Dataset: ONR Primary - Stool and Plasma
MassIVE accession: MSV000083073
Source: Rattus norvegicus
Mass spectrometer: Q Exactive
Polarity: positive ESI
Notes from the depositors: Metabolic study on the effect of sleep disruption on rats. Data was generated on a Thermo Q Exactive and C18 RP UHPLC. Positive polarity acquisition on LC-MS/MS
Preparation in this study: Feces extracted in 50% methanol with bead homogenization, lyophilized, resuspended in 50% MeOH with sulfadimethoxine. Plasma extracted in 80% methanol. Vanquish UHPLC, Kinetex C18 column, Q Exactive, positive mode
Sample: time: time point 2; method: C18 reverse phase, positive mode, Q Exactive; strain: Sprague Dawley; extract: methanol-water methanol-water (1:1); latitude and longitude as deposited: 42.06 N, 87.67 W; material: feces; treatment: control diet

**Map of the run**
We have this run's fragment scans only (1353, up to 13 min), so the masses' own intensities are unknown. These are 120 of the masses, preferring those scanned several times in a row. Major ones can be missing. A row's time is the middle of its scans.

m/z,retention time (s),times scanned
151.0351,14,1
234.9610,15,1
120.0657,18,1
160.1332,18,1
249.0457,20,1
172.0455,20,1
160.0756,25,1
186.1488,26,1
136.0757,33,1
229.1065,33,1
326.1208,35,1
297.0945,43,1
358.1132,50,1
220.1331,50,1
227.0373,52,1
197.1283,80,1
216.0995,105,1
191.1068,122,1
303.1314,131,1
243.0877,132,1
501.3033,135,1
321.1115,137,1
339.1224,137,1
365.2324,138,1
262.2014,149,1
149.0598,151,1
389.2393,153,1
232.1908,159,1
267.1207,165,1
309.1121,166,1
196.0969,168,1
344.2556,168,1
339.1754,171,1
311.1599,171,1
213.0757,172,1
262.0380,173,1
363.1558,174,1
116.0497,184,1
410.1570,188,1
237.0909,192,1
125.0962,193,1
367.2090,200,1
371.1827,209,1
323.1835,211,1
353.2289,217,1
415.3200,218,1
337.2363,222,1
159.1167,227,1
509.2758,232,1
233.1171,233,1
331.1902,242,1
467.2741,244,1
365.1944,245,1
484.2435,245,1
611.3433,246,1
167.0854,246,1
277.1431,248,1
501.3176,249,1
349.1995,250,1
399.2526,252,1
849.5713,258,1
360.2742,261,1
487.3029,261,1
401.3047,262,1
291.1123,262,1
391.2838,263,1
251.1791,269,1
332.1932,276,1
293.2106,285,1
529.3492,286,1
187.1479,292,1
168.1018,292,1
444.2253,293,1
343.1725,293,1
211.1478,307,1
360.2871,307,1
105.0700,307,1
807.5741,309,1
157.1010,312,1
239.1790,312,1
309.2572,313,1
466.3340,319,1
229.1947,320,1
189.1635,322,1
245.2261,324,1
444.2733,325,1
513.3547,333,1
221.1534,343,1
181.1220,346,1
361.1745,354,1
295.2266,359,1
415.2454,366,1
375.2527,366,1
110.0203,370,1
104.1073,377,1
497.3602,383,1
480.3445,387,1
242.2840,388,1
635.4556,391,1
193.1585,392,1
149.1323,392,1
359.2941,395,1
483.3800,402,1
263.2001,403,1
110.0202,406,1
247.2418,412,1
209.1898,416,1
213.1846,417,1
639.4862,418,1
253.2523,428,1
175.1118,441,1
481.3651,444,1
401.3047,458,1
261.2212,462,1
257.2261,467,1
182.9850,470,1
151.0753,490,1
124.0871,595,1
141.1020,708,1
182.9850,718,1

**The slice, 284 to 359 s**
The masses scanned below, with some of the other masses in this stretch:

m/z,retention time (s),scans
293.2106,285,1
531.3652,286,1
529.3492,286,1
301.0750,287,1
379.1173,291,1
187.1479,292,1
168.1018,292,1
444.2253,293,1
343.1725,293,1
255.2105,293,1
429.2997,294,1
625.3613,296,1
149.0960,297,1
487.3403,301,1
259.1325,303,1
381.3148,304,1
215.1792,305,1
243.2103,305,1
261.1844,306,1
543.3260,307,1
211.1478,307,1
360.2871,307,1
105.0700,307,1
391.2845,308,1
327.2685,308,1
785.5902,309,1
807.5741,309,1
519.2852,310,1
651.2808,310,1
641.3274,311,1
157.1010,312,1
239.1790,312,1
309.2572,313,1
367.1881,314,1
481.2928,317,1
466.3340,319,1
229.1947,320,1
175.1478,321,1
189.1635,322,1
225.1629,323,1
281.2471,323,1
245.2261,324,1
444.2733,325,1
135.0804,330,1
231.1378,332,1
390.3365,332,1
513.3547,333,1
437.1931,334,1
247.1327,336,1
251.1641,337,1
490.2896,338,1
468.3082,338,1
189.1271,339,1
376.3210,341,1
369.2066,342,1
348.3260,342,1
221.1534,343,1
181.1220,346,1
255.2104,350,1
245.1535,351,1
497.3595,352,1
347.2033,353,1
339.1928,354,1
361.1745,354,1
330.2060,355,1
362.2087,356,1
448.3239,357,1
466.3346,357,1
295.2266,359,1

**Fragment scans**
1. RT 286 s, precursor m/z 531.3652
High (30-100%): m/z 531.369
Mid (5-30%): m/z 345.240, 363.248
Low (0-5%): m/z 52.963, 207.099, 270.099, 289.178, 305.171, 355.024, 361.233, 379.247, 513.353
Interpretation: Ion formula probably C30H52NaO6+.

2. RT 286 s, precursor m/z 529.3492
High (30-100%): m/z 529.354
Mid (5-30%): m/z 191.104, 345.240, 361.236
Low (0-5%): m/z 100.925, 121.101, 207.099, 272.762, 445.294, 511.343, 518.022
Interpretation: Ion C30H50NaO6+, likely [M+Na]+ of C30H50O6; structure open.
Assigned peaks:
m/z 529.354 precursor
m/z 361.236 C20H34NaO4+ (loss of C10H16O2)
m/z 345.240 C20H34NaO3+ (loss of C10H16O3)
m/z 207.099 C10H16NaO3+
m/z 191.104 C10H16NaO2+
m/z 121.101 C9H13+

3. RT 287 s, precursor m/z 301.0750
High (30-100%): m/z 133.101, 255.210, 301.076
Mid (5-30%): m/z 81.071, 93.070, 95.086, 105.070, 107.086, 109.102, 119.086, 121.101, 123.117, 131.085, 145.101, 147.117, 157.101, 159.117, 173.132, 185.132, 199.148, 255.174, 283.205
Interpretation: Ion formula probably C18H15NaOP+. This ion alone may not settle the call.

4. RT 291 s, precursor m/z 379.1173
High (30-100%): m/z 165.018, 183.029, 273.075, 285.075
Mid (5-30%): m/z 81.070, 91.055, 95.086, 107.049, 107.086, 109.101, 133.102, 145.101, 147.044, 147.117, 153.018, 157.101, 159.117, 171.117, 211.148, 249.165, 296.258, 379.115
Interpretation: Ion C22H19O6+, likely [M+H]+ of C22H18O6; structure open.
Possible structures for C22H18O6 [M+H]+ (probability):
0.13 Phelligrin A, O=C1CC(c2ccc(O)cc2)Oc2cc(O)c(Cc3ccccc3O)c(O)c21
0.04 O=C1CC(c2ccc(O)cc2)Oc2c(Cc3ccccc3O)c(O)cc(O)c21 (in silico)
0.83 not listed
Assigned peaks:
m/z 379.115 precursor
m/z 285.075 C16H13O5+ (loss of C6H6O)
m/z 273.075 C15H13O5+ (loss of C7H6O)
m/z 183.029 C8H7O5+ (loss of C14H12O)
m/z 165.018 C8H5O4+
m/z 157.101 C12H13+
m/z 153.018 C7H5O4+
m/z 147.044 C9H7O2+
m/z 145.101 C11H13+
m/z 133.102 C10H13+
m/z 107.086 C8H11+
m/z 107.049 C7H7O+
m/z 95.086 C7H11+
m/z 91.055 C7H7+
m/z 81.070 C6H9+

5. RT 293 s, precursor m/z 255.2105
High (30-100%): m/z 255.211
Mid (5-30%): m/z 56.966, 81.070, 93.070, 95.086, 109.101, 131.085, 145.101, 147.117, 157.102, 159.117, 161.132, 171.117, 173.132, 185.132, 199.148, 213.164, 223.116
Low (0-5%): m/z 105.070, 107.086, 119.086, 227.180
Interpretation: Ion formula C19H27+; adduct and structure open.
Assigned peaks:
m/z 255.211 precursor
m/z 227.180 C17H23+ (loss of C2H4)
m/z 213.164 C16H21+ (loss of C3H6)
m/z 199.148 C15H19+ (loss of C4H8)
m/z 185.132 C14H17+ (loss of C5H10)
m/z 173.132 C13H17+ (loss of C6H10)
m/z 171.117 C13H15+ (loss of C6H12)
m/z 161.132 C12H17+ (loss of C7H10)
m/z 159.117 C12H15+ (loss of C7H12)
m/z 157.102 C12H13+ (loss of C7H14)
m/z 147.117 C11H15+ (loss of C8H12)
m/z 145.101 C11H13+ (loss of C8H14)
m/z 131.085 C10H11+ (loss of C9H16)
m/z 119.086 C9H11+ (loss of C10H16)
m/z 109.101 C8H13+ (loss of C11H14)
m/z 107.086 C8H11+ (loss of C11H16)
m/z 105.070 C8H9+ (loss of C11H18)
m/z 95.086 C7H11+ (loss of C12H16)
m/z 93.070 C7H9+ (loss of C12H18)
m/z 81.070 C6H9+ (loss of C13H18)

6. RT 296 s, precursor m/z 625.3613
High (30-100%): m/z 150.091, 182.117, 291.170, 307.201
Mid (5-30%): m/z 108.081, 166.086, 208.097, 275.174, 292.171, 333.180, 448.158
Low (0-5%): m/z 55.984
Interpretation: Ion formula probably C34H49N4O7+.
Assigned peaks:
m/z 291.170 C16H23N2O3+
m/z 208.097 C11H14NO3+
m/z 182.117 C10H16NO2+
m/z 166.086 C9H12NO2+
m/z 150.091 C9H12NO+
m/z 108.081 C7H10N+

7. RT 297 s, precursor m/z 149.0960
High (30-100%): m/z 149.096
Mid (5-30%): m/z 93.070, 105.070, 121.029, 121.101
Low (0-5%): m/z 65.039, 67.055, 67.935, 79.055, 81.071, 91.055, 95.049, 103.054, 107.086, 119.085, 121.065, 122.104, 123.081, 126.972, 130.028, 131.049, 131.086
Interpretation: Ion formula C10H13O+; adduct and structure open.
Assigned peaks:
m/z 149.096 precursor
m/z 131.086 C10H11+ (loss of H2O)
m/z 123.081 C8H11O+ (loss of C2H2)
m/z 121.101 C9H13+ (loss of CO)
m/z 121.065 C8H9O+ (loss of C2H4)
m/z 119.085 C9H11+ (loss of CH2O)
m/z 107.086 C8H11+ (loss of C2H2O)
m/z 105.070 C8H9+ (loss of C2H4O)
m/z 103.054 C8H7+ (loss of C2H6O)
m/z 95.049 C6H7O+ (loss of C4H6)
m/z 93.070 C7H9+ (loss of C3H4O)
m/z 91.055 C7H7+ (loss of C3H6O)
m/z 81.071 C6H9+ (loss of C4H4O)
m/z 79.055 C6H7+ (loss of C4H6O)
m/z 65.039 C5H5+ (loss of C5H8O)

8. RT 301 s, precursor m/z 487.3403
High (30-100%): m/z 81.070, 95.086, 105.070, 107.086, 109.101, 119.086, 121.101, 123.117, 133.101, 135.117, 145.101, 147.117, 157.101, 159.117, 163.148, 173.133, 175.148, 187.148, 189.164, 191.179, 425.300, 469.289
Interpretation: Ion formula probably C30H47O5+.
Assigned peaks:
m/z 191.179 C14H23+
m/z 189.164 C14H21+
m/z 187.148 C14H19+
m/z 175.148 C13H19+
m/z 173.133 C13H17+
m/z 163.148 C12H19+
m/z 159.117 C12H15+
m/z 157.101 C12H13+
m/z 147.117 C11H15+
m/z 145.101 C11H13+
m/z 135.117 C10H15+
m/z 133.101 C10H13+
m/z 123.117 C9H15+
m/z 121.101 C9H13+
m/z 119.086 C9H11+
m/z 109.101 C8H13+
m/z 107.086 C8H11+
m/z 105.070 C8H9+
m/z 95.086 C7H11+
m/z 81.070 C6H9+

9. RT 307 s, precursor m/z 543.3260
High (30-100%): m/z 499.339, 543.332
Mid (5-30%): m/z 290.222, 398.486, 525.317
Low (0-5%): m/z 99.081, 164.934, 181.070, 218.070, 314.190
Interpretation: Losses from the precursor: H2O to 525.317. By mass alone: 99.081 C6H11O+. No formula scored well. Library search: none.

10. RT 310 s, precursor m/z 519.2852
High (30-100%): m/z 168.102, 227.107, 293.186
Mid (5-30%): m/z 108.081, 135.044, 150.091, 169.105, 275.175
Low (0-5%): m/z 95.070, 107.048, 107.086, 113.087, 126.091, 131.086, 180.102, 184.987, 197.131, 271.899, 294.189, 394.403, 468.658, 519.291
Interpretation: By mass alone: 150.091 C9H12NO+, 108.081 C7H10N+. No formula scored well. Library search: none.

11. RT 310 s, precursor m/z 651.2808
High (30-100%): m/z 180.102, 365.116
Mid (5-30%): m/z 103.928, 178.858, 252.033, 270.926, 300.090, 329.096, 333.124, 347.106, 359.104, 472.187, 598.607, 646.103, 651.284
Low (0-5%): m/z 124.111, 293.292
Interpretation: Tentative formulas, best first: C37H39N4O7+ 0.09. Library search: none.

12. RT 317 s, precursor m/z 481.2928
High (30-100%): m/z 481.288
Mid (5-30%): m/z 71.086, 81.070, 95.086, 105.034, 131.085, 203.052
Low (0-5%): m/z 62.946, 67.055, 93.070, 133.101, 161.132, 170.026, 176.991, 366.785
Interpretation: By mass alone: 161.132 C12H17+, 133.101 C10H13+, 95.086 C7H11+, 93.070 C7H9+, 81.070 C6H9+, 71.086 C5H11+. No formula scored well. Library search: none.

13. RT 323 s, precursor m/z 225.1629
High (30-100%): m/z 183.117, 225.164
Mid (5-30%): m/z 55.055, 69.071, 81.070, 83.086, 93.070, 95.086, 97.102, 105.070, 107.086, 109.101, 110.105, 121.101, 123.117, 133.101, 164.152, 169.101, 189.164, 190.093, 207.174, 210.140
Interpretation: Ion formula probably C17H21+.
Assigned peaks:
m/z 225.164 precursor
m/z 210.140 C16H18+•
m/z 183.117 C14H15+ (loss of C3H6)
m/z 169.101 C13H13+ (loss of C4H8)
m/z 133.101 C10H13+ (loss of C7H8)
m/z 123.117 C9H15+ (loss of C8H6)
m/z 121.101 C9H13+ (loss of C8H8)
m/z 109.101 C8H13+ (loss of C9H8)
m/z 107.086 C8H11+ (loss of C9H10)
m/z 105.070 C8H9+ (loss of C9H12)
m/z 97.102 C7H13+ (loss of C10H8)
m/z 95.086 C7H11+ (loss of C10H10)
m/z 93.070 C7H9+ (loss of C10H12)
m/z 83.086 C6H11+ (loss of C11H10)
m/z 81.070 C6H9+ (loss of C11H12)
m/z 69.071 C5H9+ (loss of C12H12)
m/z 55.055 C4H7+ (loss of C13H14)

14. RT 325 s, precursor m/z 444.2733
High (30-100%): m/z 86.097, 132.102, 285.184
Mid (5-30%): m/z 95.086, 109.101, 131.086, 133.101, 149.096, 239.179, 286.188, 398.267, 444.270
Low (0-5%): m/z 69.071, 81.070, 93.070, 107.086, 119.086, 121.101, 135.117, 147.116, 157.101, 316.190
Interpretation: Ion C26H38NO5+, likely [M+H]+ of C26H37NO5; structure open.
Possible structures for C26H37NO5 [M+H]+ (probability):
0.10 CCC(C)C(NC(=O)C(C)c1ccc2c(c1)CCC1C(C)(C(=O)O)CCCC21C)C(=O)O (in silico)
0.90 not listed
Assigned peaks:
m/z 444.270 precursor
m/z 285.184 C19H25O2+ (loss of C7H13NO3)
m/z 239.179 C18H23+
m/z 157.101 C12H13+
m/z 149.096 C10H13O+
m/z 133.101 C10H13+
m/z 132.102 C6H14NO2+
m/z 131.086 C10H11+
m/z 121.101 C9H13+
m/z 109.101 C8H13+
m/z 107.086 C8H11+
m/z 95.086 C7H11+
m/z 86.097 C5H12N+
m/z 81.070 C6H9+

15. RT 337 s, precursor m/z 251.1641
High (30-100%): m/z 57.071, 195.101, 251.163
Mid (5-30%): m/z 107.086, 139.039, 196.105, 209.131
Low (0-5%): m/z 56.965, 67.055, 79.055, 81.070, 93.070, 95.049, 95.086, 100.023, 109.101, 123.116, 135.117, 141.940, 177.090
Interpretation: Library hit: 3,5-Di-Tert-Butyl-4-Hydroxybenzoic Acid; C15H22O3; [M+H]+; CC(C)(C)c1cc(C(=O)O)cc(C(C)(C)C)c1O.
Assigned peaks:
m/z 251.163 precursor
m/z 195.101 C11H15O3+ (piece *c1cc(C(=O)O)cc(C(C)(C)C)c1O)
m/z 177.090 C11H13O2+ (loss of C4H10O)
m/z 139.039 C7H7O3+ (loss of C8H16)
m/z 95.049 C6H7O+ (loss of C9H16O2)
m/z 57.071 C4H9+ (piece *C(C)(C)C)

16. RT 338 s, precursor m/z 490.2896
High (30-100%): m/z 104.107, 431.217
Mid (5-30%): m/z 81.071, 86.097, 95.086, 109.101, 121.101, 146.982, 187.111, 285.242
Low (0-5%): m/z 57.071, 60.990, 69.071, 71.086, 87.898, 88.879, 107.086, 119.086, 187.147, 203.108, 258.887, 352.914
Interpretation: C22H46NO7P, [M+Na]+: LPC 14:0 or an isomer (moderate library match).
Assigned peaks:
m/z 431.217 C19H37NaO7P+ (loss of C3H9N)
m/z 146.982 C2H5NaO4P+
m/z 104.107 C5H14NO+
m/z 86.097 C5H12N+

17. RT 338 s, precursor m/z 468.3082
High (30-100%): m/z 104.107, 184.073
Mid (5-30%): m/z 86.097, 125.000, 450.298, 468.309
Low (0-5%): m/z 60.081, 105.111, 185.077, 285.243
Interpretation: Elutes with scan 16, and together they fit one molecule, C22H46NO7P, as [M+Na]+ there and [M+H]+ here. Fragments are those of a lysophosphatidylcholine. Mass fits LPC 14:0, C22H46NO7P, as [M+H]+.
Assigned peaks:
m/z 468.309 precursor
m/z 450.298 C22H45NO6P+ (loss of H2O)
m/z 184.073 C5H15NO4P+
m/z 125.000 C2H6O4P+
m/z 104.107 C5H14NO+
m/z 86.097 C5H12N+
m/z 60.081 C3H10N+

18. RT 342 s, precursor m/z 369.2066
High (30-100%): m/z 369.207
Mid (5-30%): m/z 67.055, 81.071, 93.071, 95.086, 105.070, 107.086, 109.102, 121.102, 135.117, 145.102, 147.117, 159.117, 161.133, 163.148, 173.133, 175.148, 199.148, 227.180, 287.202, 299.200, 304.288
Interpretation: By mass alone: 173.133 C13H17+, 163.148 C12H19+, 161.133 C12H17+, 159.117 C12H15+, 147.117 C11H15+, 135.117 C10H15+, 121.102 C9H13+, 109.102 C8H13+, 105.070 C8H9+. No formula scored well. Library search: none.

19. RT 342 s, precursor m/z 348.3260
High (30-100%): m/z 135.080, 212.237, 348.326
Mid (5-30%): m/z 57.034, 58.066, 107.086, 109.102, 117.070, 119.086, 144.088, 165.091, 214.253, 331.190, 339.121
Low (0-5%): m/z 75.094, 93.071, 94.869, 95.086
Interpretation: Ion formula C23H42NO+; adduct and structure open.
Possible structures for C23H42NO [M]+ (probability):
0.15 dodecyl-[[2-(1-hydroxyethyl)phenyl]methyl]-dimethylazanium, CCCCCCCCCCCC[N+](C)(C)Cc1ccccc1C(C)O
0.05 CCCCCCCCCCCC[N+](C)(C)C(C)C(O)c1ccccc1
0.80 not listed
Assigned peaks:
m/z 348.326 precursor
m/z 214.253 C14H32N+ (loss of C9H10O)
m/z 212.237 C14H30N+ (loss of C9H12O)
m/z 135.080 C9H11O+
m/z 119.086 C9H11+
m/z 117.070 C9H9+
m/z 109.102 C8H13+
m/z 107.086 C8H11+
m/z 95.086 C7H11+
m/z 93.071 C7H9+
m/z 58.066 C3H8N+
m/z 57.034 C3H5O+

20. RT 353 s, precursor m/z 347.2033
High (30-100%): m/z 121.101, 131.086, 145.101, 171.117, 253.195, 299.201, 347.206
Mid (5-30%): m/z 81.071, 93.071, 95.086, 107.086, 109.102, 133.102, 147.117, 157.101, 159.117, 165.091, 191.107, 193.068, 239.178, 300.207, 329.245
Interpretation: Losses from the precursor: CH4S to 299.201. Tentative formulas, best first: C21H31O2S+ 0.75. Assuming C21H31O2S+: assigned ions: 299.201 C20H27O2+, 253.195 C19H25+, 193.068 C11H13OS+, 191.107 C12H15O2+, 171.117 C13H15+, 165.091 C10H13O2+, 159.117 C12H15+, 157.101 C12H13+, 147.117 C11H15+, 145.101 C11H13+, 133.102 C10H13+, 131.086 C10H11+, 121.101 C9H13+, 109.102 C8H13+, 107.086 C8H11+, 95.086 C7H11+, 93.071 C7H9+, 81.071 C6H9+. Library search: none.

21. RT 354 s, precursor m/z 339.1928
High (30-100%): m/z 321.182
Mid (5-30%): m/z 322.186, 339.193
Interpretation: Ion C20H28NaO3+, likely [M+Na]+ of C20H28O3; structure open.
Possible structures for C20H28O3 [M+Na]+ (probability):
0.46 CC(C)(O)c1ccc2c(c1)CCC1C(C)(C(=O)O)CCCC21C
0.10 CC(C)c1ccc2c(c1)C(O)CC1C(C)(C(=O)O)CCCC21C
0.44 not listed
Assigned peaks:
m/z 339.193 precursor
m/z 321.182 C20H26NaO2+ (loss of H2O)

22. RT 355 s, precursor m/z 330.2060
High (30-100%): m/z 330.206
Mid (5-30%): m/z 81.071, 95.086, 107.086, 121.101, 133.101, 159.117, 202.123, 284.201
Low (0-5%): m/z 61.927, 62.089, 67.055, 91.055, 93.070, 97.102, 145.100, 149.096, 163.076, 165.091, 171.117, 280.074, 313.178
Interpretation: Ion formula C20H28NO3+; adduct and structure open.
Possible structures for C20H27NO3 [M+H]+ (probability):
0.19 Trilostane, CC12CCC3C(CCC45OC4C(O)=C(C#N)CC35C)C1CCC2O
0.11 CC(C)c1ccc2c(c1)NC(=O)CC1C(C)(C(=O)O)CCCC21C
0.09 CC(C)c1ccc2c(c1)C(=NO)CC1C(C)(C(=O)O)CCCC21C
0.06 CC1(C(=O)O)CCCC2(C)C1CCC1(C)C3=C(CCC12)C(=O)N=C3 (in silico)
0.55 not listed
Assigned peaks:
m/z 330.206 precursor
m/z 284.201 C19H26NO+ (loss of CH2O2)
m/z 202.123 C13H16NO+ (loss of C7H12O2)
m/z 171.117 C13H15+ (loss of C7H13NO3)
m/z 165.091 C10H13O2+ (loss of C10H15NO)
m/z 163.076 C10H11O2+ (loss of C10H17NO)
m/z 159.117 C12H15+ (loss of C8H13NO3)
m/z 149.096 C10H13O+ (loss of C10H15NO2)
m/z 133.101 C10H13+ (loss of C10H15NO3)
m/z 121.101 C9H13+
m/z 107.086 C8H11+
m/z 97.102 C7H13+
m/z 95.086 C7H11+
m/z 93.070 C7H9+
m/z 91.055 C7H7+
m/z 81.071 C6H9+
m/z 67.055 C5H7+

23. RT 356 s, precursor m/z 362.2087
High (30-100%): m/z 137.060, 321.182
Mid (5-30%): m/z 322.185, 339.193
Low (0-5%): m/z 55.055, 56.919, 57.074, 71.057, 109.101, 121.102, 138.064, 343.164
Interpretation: Tentative formulas, best first: C17H33NO5P+ 0.56. The first would be C17H32NO5P as [M+H]+. Assuming C17H33NO5P+: assigned product ions: 321.182 C15H30O5P+, 137.060 C8H9O2+. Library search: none.

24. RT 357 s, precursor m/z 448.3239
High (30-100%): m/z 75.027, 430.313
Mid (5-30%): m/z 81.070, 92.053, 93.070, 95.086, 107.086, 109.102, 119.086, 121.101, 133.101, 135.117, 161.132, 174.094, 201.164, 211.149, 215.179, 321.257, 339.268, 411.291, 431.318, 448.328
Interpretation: Ion formula C27H46NO2S+; adduct and structure open. This ion alone may not settle the call.
Assigned peaks:
m/z 448.328 precursor
m/z 339.268 C24H35O+
m/z 211.149 C16H19+
m/z 201.164 C15H21+
m/z 174.094 C8H16NOS+
m/z 161.132 C12H17+
m/z 135.117 C10H15+
m/z 133.101 C10H13+
m/z 121.101 C9H13+
m/z 119.086 C9H11+
m/z 109.102 C8H13+
m/z 107.086 C8H11+
m/z 95.086 C7H11+
m/z 93.070 C7H9+
m/z 92.053 C3H10NS+
m/z 81.070 C6H9+
m/z 75.027 C3H7S+

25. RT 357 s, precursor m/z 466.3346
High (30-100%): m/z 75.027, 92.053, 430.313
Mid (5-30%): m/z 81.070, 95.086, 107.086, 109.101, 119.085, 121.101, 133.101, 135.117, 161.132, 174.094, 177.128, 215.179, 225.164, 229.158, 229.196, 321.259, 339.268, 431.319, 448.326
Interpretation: Tentatively CSCCNC(=O)CCC(C)C1CCC2C3CCC4CC(O)CCC4(C)C3CC(O)C12C or a related isomer (C27H47NO3S, [M+H]+).
Possible structures for C27H47NO3S [M+H]+ (probability):
0.25 CSCCNC(=O)CCC(C)C1CCC2C3CCC4CC(O)CCC4(C)C3CC(O)C12C
0.19 CSCCNC(=O)CCC(C)C1CCC2C3C(O)CC4CC(O)CCC4(C)C3CCC12C
0.56 not listed
Assigned peaks:
m/z 448.326 C27H46NO2S+ (loss of H2O)
m/z 339.268 C24H35O+
m/z 321.259 C24H33+
m/z 229.196 C17H25+
m/z 225.164 C17H21+
m/z 215.179 C16H23+
m/z 177.128 C12H17O+
m/z 174.094 C8H16NOS+
m/z 161.132 C12H17+
m/z 135.117 C10H15+
m/z 133.101 C10H13+
m/z 121.101 C9H13+
m/z 119.085 C9H11+
m/z 109.101 C8H13+
m/z 107.086 C8H11+
m/z 95.086 C7H11+
m/z 92.053 C3H10NS+
m/z 81.070 C6H9+
m/z 75.027 C3H7S+

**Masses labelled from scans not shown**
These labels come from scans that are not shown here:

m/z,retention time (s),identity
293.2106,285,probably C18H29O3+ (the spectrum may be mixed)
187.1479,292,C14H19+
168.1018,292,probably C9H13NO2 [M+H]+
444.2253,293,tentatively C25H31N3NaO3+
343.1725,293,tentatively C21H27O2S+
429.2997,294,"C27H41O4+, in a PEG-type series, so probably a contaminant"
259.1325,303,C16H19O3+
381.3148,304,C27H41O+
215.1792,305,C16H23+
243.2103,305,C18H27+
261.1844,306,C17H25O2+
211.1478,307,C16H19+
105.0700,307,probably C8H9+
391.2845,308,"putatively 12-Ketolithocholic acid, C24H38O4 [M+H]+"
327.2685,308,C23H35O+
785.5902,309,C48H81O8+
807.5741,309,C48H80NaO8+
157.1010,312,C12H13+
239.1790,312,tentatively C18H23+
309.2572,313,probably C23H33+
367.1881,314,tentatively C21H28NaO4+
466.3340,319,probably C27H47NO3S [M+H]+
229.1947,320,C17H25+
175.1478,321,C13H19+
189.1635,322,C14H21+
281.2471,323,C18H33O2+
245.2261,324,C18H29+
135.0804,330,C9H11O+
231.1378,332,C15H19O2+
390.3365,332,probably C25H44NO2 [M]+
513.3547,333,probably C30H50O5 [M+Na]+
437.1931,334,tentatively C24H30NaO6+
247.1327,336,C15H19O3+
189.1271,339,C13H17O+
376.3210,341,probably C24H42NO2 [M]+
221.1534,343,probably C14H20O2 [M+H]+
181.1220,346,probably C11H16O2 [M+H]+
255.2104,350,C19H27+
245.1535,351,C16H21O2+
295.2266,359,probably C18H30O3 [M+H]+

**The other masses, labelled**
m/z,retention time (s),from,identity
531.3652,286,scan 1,tentatively C30H52NaO6+
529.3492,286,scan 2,probably C30H50O6 [M+Na]+
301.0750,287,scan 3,tentatively C18H15NaOP+
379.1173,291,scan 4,probably C22H18O6 [M+H]+
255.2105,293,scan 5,C19H27+
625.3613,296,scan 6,tentatively C34H49N4O7+
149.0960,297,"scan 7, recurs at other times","C10H13O+ (perhaps background, or a peak's tail)"
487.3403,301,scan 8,tentatively C30H47O5+
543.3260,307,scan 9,unknown
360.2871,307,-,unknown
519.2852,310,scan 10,unknown
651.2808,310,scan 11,unknown
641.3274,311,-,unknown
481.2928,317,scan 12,unknown
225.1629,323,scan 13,tentatively C17H21+
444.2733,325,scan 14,probably C26H37NO5 [M+H]+
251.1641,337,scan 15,"putatively 3,5-Di-Tert-Butyl-4-Hydroxybenzoic Acid, C15H22O3 [M+H]+, usually a lab contaminant"
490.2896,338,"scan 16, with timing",probably [M+Na]+ of the molecule that gives 468.3082 (LPC 14:0)
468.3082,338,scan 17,"LPC 14:0, C22H46NO7P [M+H]+"
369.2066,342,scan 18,unknown
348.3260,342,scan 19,C23H42NO+
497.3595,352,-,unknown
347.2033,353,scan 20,unknown
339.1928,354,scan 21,probably C20H28O3 [M+Na]+
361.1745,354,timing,probably [M+2Na-H]+ of the molecule that gives 339.1928 (C20H28O3)
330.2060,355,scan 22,C20H28NO3+
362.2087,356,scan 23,unknown
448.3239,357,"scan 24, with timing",probably [M+H-H2O]+ of the molecule that gives 466.3346 (C27H47NO3S)
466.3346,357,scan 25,"tentatively CSCCNC(=O)CCC(C)C1CCC2C3CCC4CC(O)CCC4(C)C3CC(O)C12C or an isomer, C27H47NO3S [M+H]+"

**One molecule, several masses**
- At 338 s, 2 masses probably come from one molecule, LPC 14:0 (C22H46NO7P): 468.3082 [M+H]+ and 490.2896 [M+Na]+.
- At 354 s, 2 masses probably come from one molecule, C20H28O3: 339.1928 [M+Na]+ and 361.1745 [M+2Na-H]+.
- At 357 s, 2 masses probably come from one molecule, tentatively CSCCNC(=O)CCC(C)C1CCC2C3CCC4CC(O)CCC4(C)C3CC(O)C12C or an isomer (C27H47NO3S): 466.3346 [M+H]+ and 448.3239 [M+H-H2O]+.